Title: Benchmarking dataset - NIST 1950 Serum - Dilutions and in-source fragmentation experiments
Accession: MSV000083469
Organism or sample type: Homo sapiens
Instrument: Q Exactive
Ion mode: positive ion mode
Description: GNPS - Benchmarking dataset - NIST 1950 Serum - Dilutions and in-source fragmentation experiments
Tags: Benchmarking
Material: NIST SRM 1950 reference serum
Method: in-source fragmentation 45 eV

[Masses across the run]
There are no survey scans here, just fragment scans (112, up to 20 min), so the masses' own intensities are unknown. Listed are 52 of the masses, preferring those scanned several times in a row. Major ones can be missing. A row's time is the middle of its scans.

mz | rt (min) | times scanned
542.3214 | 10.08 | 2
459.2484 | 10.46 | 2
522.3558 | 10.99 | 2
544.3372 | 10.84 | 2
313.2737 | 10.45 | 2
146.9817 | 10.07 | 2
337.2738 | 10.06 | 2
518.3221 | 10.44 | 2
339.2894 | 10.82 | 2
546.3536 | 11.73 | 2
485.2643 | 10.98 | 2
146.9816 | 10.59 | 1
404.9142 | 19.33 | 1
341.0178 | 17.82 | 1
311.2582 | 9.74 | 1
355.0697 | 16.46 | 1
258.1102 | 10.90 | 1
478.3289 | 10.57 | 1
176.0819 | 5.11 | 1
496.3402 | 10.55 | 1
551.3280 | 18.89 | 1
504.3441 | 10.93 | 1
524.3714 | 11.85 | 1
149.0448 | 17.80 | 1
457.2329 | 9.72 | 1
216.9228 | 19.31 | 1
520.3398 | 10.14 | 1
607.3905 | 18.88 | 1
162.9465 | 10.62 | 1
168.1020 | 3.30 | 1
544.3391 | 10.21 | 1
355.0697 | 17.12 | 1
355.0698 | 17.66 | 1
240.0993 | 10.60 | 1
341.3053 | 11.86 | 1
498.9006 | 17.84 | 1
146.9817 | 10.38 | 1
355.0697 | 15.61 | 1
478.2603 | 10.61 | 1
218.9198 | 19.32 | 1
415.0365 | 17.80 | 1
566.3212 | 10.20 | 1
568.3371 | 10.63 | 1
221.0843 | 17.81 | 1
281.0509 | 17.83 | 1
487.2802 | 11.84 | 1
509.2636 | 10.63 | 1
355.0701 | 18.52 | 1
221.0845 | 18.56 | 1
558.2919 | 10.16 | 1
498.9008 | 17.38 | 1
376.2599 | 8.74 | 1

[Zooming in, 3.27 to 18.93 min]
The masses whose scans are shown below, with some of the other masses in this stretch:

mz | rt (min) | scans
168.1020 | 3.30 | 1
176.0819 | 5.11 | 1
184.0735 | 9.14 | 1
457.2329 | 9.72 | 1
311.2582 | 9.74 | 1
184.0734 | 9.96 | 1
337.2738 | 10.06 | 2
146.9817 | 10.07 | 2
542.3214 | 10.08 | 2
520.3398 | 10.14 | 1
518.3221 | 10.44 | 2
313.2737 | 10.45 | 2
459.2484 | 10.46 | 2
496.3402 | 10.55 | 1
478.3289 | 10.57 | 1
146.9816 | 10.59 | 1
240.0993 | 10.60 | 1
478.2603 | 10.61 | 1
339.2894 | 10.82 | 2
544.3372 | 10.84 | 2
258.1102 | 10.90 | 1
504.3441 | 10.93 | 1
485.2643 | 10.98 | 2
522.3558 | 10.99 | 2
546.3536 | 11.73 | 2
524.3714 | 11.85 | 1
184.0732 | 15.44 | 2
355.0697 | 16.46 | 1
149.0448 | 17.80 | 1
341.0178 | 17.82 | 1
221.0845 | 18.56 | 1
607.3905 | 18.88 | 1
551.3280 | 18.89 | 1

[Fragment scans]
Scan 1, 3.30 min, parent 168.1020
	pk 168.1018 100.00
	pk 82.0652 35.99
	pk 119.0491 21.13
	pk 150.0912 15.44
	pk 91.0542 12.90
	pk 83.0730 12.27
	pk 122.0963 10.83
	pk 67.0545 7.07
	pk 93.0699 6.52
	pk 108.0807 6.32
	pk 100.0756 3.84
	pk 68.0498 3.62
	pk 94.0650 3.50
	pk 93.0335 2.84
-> C9H14NO2+; most likely C9H13NO2 as [M+H]+. No structure assigned. Estimated probability 0.84.
Ranked candidates:
  Ecgonidine, CN1C2CC=C(C(=O)O)C1CC2 as [M+H]+ (0.38)
  Ecgonine, CN1C2CCC1C(C(=O)O)C(O)C2 as [M+H-H2O]+ (0.13)
  none of these (0.49)
Annotated peaks:
  67.0545 = C5H7+ (C4H7NO2 lost)
  68.0498 = C4H6N+ (C5H8O2 lost)
  82.0652 = C5H8N+ (C4H6O2 lost)
  91.0542 = C7H7+ (C2H7NO2 lost)
  93.0335 = C6H5O+ (C3H9NO lost)
  93.0699 = C7H9+ (C2H5NO2 lost)
  94.0650 = C6H8N+ (C3H6O2 lost)
  100.0756 = C5H10NO+ (C4H4O lost)
  108.0807 = C7H10N+ (C2H4O2 lost)
  119.0491 = C8H7O+
  122.0963 = C8H12N+ (CH2O2 lost)
  150.0912 = C9H12NO+ (H2O lost)
  168.1018 = precursor

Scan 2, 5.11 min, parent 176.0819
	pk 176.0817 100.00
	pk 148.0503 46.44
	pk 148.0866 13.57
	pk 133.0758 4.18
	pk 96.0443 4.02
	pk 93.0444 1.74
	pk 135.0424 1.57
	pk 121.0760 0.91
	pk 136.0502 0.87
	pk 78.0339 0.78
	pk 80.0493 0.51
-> C9H10N3O+; most likely C9H9N3O as [M+H]+. No structure assigned. Estimated probability 0.93.
Ranked candidates for C9H9N3O [M+H]+:
  2-prop-2-enyl-[1,2,4]triazolo[4,3-a]pyridin-3-one, C=CCn1nc2ccccn2c1=O (0.19)
  none of these (0.81)
Annotated peaks:
  96.0443 = C5H6NO+ (C4H4N2 lost)
  133.0758 = C8H9N2+ (HNCO lost)
  148.0503 = C7H6N3O+ (C2H4 lost)
  148.0866 = C8H10N3+ (CO lost)
  176.0817 = precursor

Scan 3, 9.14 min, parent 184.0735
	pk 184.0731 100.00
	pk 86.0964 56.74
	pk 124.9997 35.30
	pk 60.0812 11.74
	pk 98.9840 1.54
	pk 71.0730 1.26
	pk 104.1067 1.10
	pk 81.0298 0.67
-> Composition C5H15NO4P+; not identified further. Estimated probability 1.00.
Annotated peaks:
  60.0812 = C3H10N+ (C2H5O4P lost)
  86.0964 = C5H12N+ (H3PO4 lost)
  124.9997 = C2H6O4P+ (C3H9N lost)
  184.0731 = precursor

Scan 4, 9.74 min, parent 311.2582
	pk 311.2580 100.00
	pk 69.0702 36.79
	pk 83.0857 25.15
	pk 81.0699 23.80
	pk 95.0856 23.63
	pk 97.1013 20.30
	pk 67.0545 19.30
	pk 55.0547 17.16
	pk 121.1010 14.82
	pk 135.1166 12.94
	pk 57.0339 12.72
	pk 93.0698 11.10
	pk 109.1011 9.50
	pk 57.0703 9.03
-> Composition C19H35O3+; not identified further. Estimated probability 1.00. Class: Glycerolipids.
Annotated peaks:
  55.0547 = C4H7+
  57.0339 = C3H5O+
  57.0703 = C4H9+
  67.0545 = C5H7+
  69.0702 = C5H9+
  81.0699 = C6H9+
  83.0857 = C6H11+
  93.0698 = C7H9+
  95.0856 = C7H11+
  97.1013 = C7H13+
  109.1011 = C8H13+
  121.1010 = C9H13+ (C10H22O3 lost)
  135.1166 = C10H15+ (C9H20O3 lost)
  311.2580 = precursor

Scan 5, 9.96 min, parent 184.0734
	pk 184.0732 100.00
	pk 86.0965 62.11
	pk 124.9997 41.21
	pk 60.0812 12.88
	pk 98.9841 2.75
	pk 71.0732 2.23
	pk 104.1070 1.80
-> Composition C5H15NO4P+; not identified further. Estimated probability 1.00.
Annotated peaks:
  60.0812 = C3H10N+ (C2H5O4P lost)
  86.0965 = C5H12N+ (H3PO4 lost)
  98.9841 = H4O4P+ (C5H11N lost)
  124.9997 = C2H6O4P+ (C3H9N lost)
  184.0732 = precursor

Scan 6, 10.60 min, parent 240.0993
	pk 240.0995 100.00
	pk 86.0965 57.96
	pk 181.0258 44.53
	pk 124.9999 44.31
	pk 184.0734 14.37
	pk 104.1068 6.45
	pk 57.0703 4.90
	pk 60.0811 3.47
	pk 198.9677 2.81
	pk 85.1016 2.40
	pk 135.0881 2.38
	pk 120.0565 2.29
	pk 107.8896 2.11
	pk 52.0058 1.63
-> Tentatively C[N+](C)(C)CCOP(=O)(O)OCCC=O or a related isomer (C8H19NO5P, [M]+). Estimated probability 0.50. Class: Organic phosphoric acids and derivatives.
Annotated peaks:
  57.0703 = C4H9+ (C4H10NO5P lost)
  60.0811 = C3H10N+ (C5H9O5P lost)
  85.1016 = C6H13+ (C2H6NO5P lost)
  86.0965 = C5H12N+ (C3H7O5P lost)
  104.1068 = C5H14NO+ (C3H5O4P lost)
  124.9999 = C2H6O4P+ (C6H13NO lost)
  181.0258 = C5H10O5P+ (C3H9N lost)
  184.0734 = C5H15NO4P+ (C3H4O lost)
  240.0995 = precursor

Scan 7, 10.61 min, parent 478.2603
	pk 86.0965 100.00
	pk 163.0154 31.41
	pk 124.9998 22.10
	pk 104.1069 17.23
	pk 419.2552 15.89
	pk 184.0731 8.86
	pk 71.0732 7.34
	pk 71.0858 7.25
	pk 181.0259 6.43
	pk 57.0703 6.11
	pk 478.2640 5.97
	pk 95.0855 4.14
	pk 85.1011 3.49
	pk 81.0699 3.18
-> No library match. No confident formula. Low-mass fragments fit 104.1069 C5H14NO+, 86.0965 C5H12N+, 71.0858 C5H11+, 57.0703 C4H9+. Commonly read as 104.1069 (choline), though other structures fit.

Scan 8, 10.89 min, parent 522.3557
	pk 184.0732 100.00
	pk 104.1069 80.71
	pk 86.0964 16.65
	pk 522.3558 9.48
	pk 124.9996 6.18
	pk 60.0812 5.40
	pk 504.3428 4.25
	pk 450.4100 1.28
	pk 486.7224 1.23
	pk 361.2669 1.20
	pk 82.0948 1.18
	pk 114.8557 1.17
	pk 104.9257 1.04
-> Lipid: LPC 18:1 (C26H52NO7P, [M+H]+). The chain is known only by its carbons and double bonds.
Annotated peaks:
  60.0812 = C3H10N+
  86.0964 = C5H12N+
  104.1069 = C5H14NO+
  124.9996 = C2H6O4P+
  184.0732 = C5H15NO4P+
  504.3428 = C26H51NO6P+ (H2O lost)
  522.3558 = precursor

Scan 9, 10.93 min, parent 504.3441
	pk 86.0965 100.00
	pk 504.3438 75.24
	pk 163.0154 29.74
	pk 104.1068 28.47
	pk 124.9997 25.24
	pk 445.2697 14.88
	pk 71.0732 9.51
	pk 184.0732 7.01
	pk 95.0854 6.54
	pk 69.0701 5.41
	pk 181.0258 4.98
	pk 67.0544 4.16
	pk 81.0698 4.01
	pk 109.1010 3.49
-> Appears at about the same time as scan 8, and together they fit one molecule, C26H52NO7P, as [M+H]+ there and [M+H-H2O]+ here. That would make the ion C26H51NO6P+.
Annotated peaks:
  67.0544 = C5H7+
  69.0701 = C5H9+
  81.0698 = C6H9+
  86.0965 = C5H12N+
  95.0854 = C7H11+
  104.1068 = C5H14NO+
  124.9997 = C2H6O4P+
  163.0154 = C5H8O4P+
  181.0258 = C5H10O5P+
  184.0732 = C5H15NO4P+
  445.2697 = C23H42O6P+ (C3H9N lost)
  504.3438 = precursor

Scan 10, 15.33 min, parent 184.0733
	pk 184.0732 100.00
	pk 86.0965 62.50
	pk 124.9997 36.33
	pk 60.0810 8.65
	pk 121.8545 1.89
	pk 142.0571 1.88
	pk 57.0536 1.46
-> Composition C5H15NO4P+; not identified further. Estimated probability 1.00.
Ranked candidates for C5H14NO4P [M]+:
  Phosphocholine, C[N+](C)(C)CCOP(=O)([O-])O (0.48)
  none of these (0.52)
Annotated peaks:
  60.0810 = C3H10N+ (C2H5O4P lost)
  86.0965 = C5H12N+ (H3PO4 lost)
  124.9997 = C2H6O4P+ (C3H9N lost)
  184.0732 = precursor

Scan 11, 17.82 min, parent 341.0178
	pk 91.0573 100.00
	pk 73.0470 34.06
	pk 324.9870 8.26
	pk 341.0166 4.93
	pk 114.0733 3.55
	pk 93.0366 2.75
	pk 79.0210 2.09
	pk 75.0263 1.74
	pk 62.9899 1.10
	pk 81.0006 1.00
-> Likely metal adduct ion. Estimated probability 0.82.

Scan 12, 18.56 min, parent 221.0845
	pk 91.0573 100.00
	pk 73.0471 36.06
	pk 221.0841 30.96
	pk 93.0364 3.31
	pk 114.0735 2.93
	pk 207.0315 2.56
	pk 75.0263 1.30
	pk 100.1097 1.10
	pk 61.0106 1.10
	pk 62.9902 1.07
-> Likely metal adduct ion. Estimated probability 0.97.

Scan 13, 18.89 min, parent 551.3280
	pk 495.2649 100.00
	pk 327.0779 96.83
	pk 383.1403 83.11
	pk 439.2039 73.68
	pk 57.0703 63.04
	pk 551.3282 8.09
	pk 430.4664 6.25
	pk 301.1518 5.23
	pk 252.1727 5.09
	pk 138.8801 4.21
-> Tentatively bis(2,4-ditert-butylphenyl) phenyl phosphate, CC(C)(C)c1ccc(OP(=O)(Oc2ccccc2)Oc2ccc(C(C)(C)C)cc2C(C)(C)C)c(C(C)(C)C)c1 (C34H47O4P, [M+H]+). Estimated probability 0.67. Class: Organic phosphoric acids and derivatives.
Ranked candidates for C34H47O4P [M+H]+:
  bis(2,4-ditert-butylphenyl) phenyl phosphate, CC(C)(C)c1ccc(OP(=O)(Oc2ccccc2)Oc2ccc(C(C)(C)C)cc2C(C)(C)C)c(C(C)(C)C)c1 (0.67)
  none of these (0.33)
Annotated peaks:
  57.0703 = C4H9+
  327.0779 = C18H16O4P+
  383.1403 = C22H24O4P+ (C12H24 lost)
  439.2039 = C26H32O4P+ (C8H16 lost)
  495.2649 = C30H40O4P+ (C4H8 lost)
  551.3282 = precursor

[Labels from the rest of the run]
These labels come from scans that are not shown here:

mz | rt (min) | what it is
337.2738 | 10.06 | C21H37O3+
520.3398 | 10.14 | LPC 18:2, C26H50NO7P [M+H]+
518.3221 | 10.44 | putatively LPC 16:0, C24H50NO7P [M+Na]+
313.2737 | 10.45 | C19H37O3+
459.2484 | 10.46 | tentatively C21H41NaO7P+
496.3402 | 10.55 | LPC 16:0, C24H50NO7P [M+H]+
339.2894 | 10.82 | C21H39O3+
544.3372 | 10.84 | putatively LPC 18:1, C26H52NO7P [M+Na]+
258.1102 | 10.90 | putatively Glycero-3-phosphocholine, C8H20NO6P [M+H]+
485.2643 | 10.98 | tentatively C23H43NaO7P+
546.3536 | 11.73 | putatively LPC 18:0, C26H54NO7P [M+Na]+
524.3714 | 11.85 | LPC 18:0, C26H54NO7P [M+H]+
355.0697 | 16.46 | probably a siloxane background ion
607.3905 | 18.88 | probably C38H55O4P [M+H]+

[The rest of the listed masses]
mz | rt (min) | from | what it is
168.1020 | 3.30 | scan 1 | probably C9H13NO2 [M+H]+
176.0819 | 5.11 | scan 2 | probably C9H9N3O [M+H]+
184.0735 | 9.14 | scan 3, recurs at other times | C5H15NO4P+ (perhaps background, or a peak's tail)
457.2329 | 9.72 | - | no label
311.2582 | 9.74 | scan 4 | C19H35O3+
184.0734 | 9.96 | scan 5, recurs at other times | C5H15NO4P+ (perhaps background, or a peak's tail)
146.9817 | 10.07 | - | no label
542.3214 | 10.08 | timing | probably [M+Na]+ of the molecule that gives 520.3398 (LPC 18:2)
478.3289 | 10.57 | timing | probably [M+H-H2O]+ of the molecule that gives 496.3402 (LPC 16:0)
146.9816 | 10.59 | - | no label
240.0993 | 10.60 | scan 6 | tentatively C[N+](C)(C)CCOP(=O)(O)OCCC=O or an isomer, C8H19NO5P [M]+
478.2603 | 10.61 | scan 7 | no label
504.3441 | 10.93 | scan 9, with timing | probably [M+H-H2O]+ of the molecule that gives 522.3558 (LPC 18:1)
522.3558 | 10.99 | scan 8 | LPC 18:1, C26H52NO7P [M+H]+
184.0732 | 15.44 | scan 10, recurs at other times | C5H15NO4P+ (perhaps background, or a peak's tail)
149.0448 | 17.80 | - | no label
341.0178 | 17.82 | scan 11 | probably a metal adduct ion
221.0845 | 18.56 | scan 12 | probably a metal adduct ion
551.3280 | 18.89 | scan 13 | tentatively bis(2,4-ditert-butylphenyl) phenyl phosphate, C34H47O4P [M+H]+, usually a lab contaminant

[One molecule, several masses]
- At 10.14 min, 2 masses probably come from one molecule, LPC 18:2 (C26H50NO7P): 520.3398 [M+H]+ and 542.3214 [M+Na]+.
- At 10.55 min, 2 masses probably come from one molecule, LPC 16:0 (C24H50NO7P): 496.3402 [M+H]+ and 478.3289 [M+H-H2O]+.
- At 10.99 min, 2 masses probably come from one molecule, LPC 18:1 (C26H52NO7P): 522.3558 [M+H]+ and 504.3441 [M+H-H2O]+.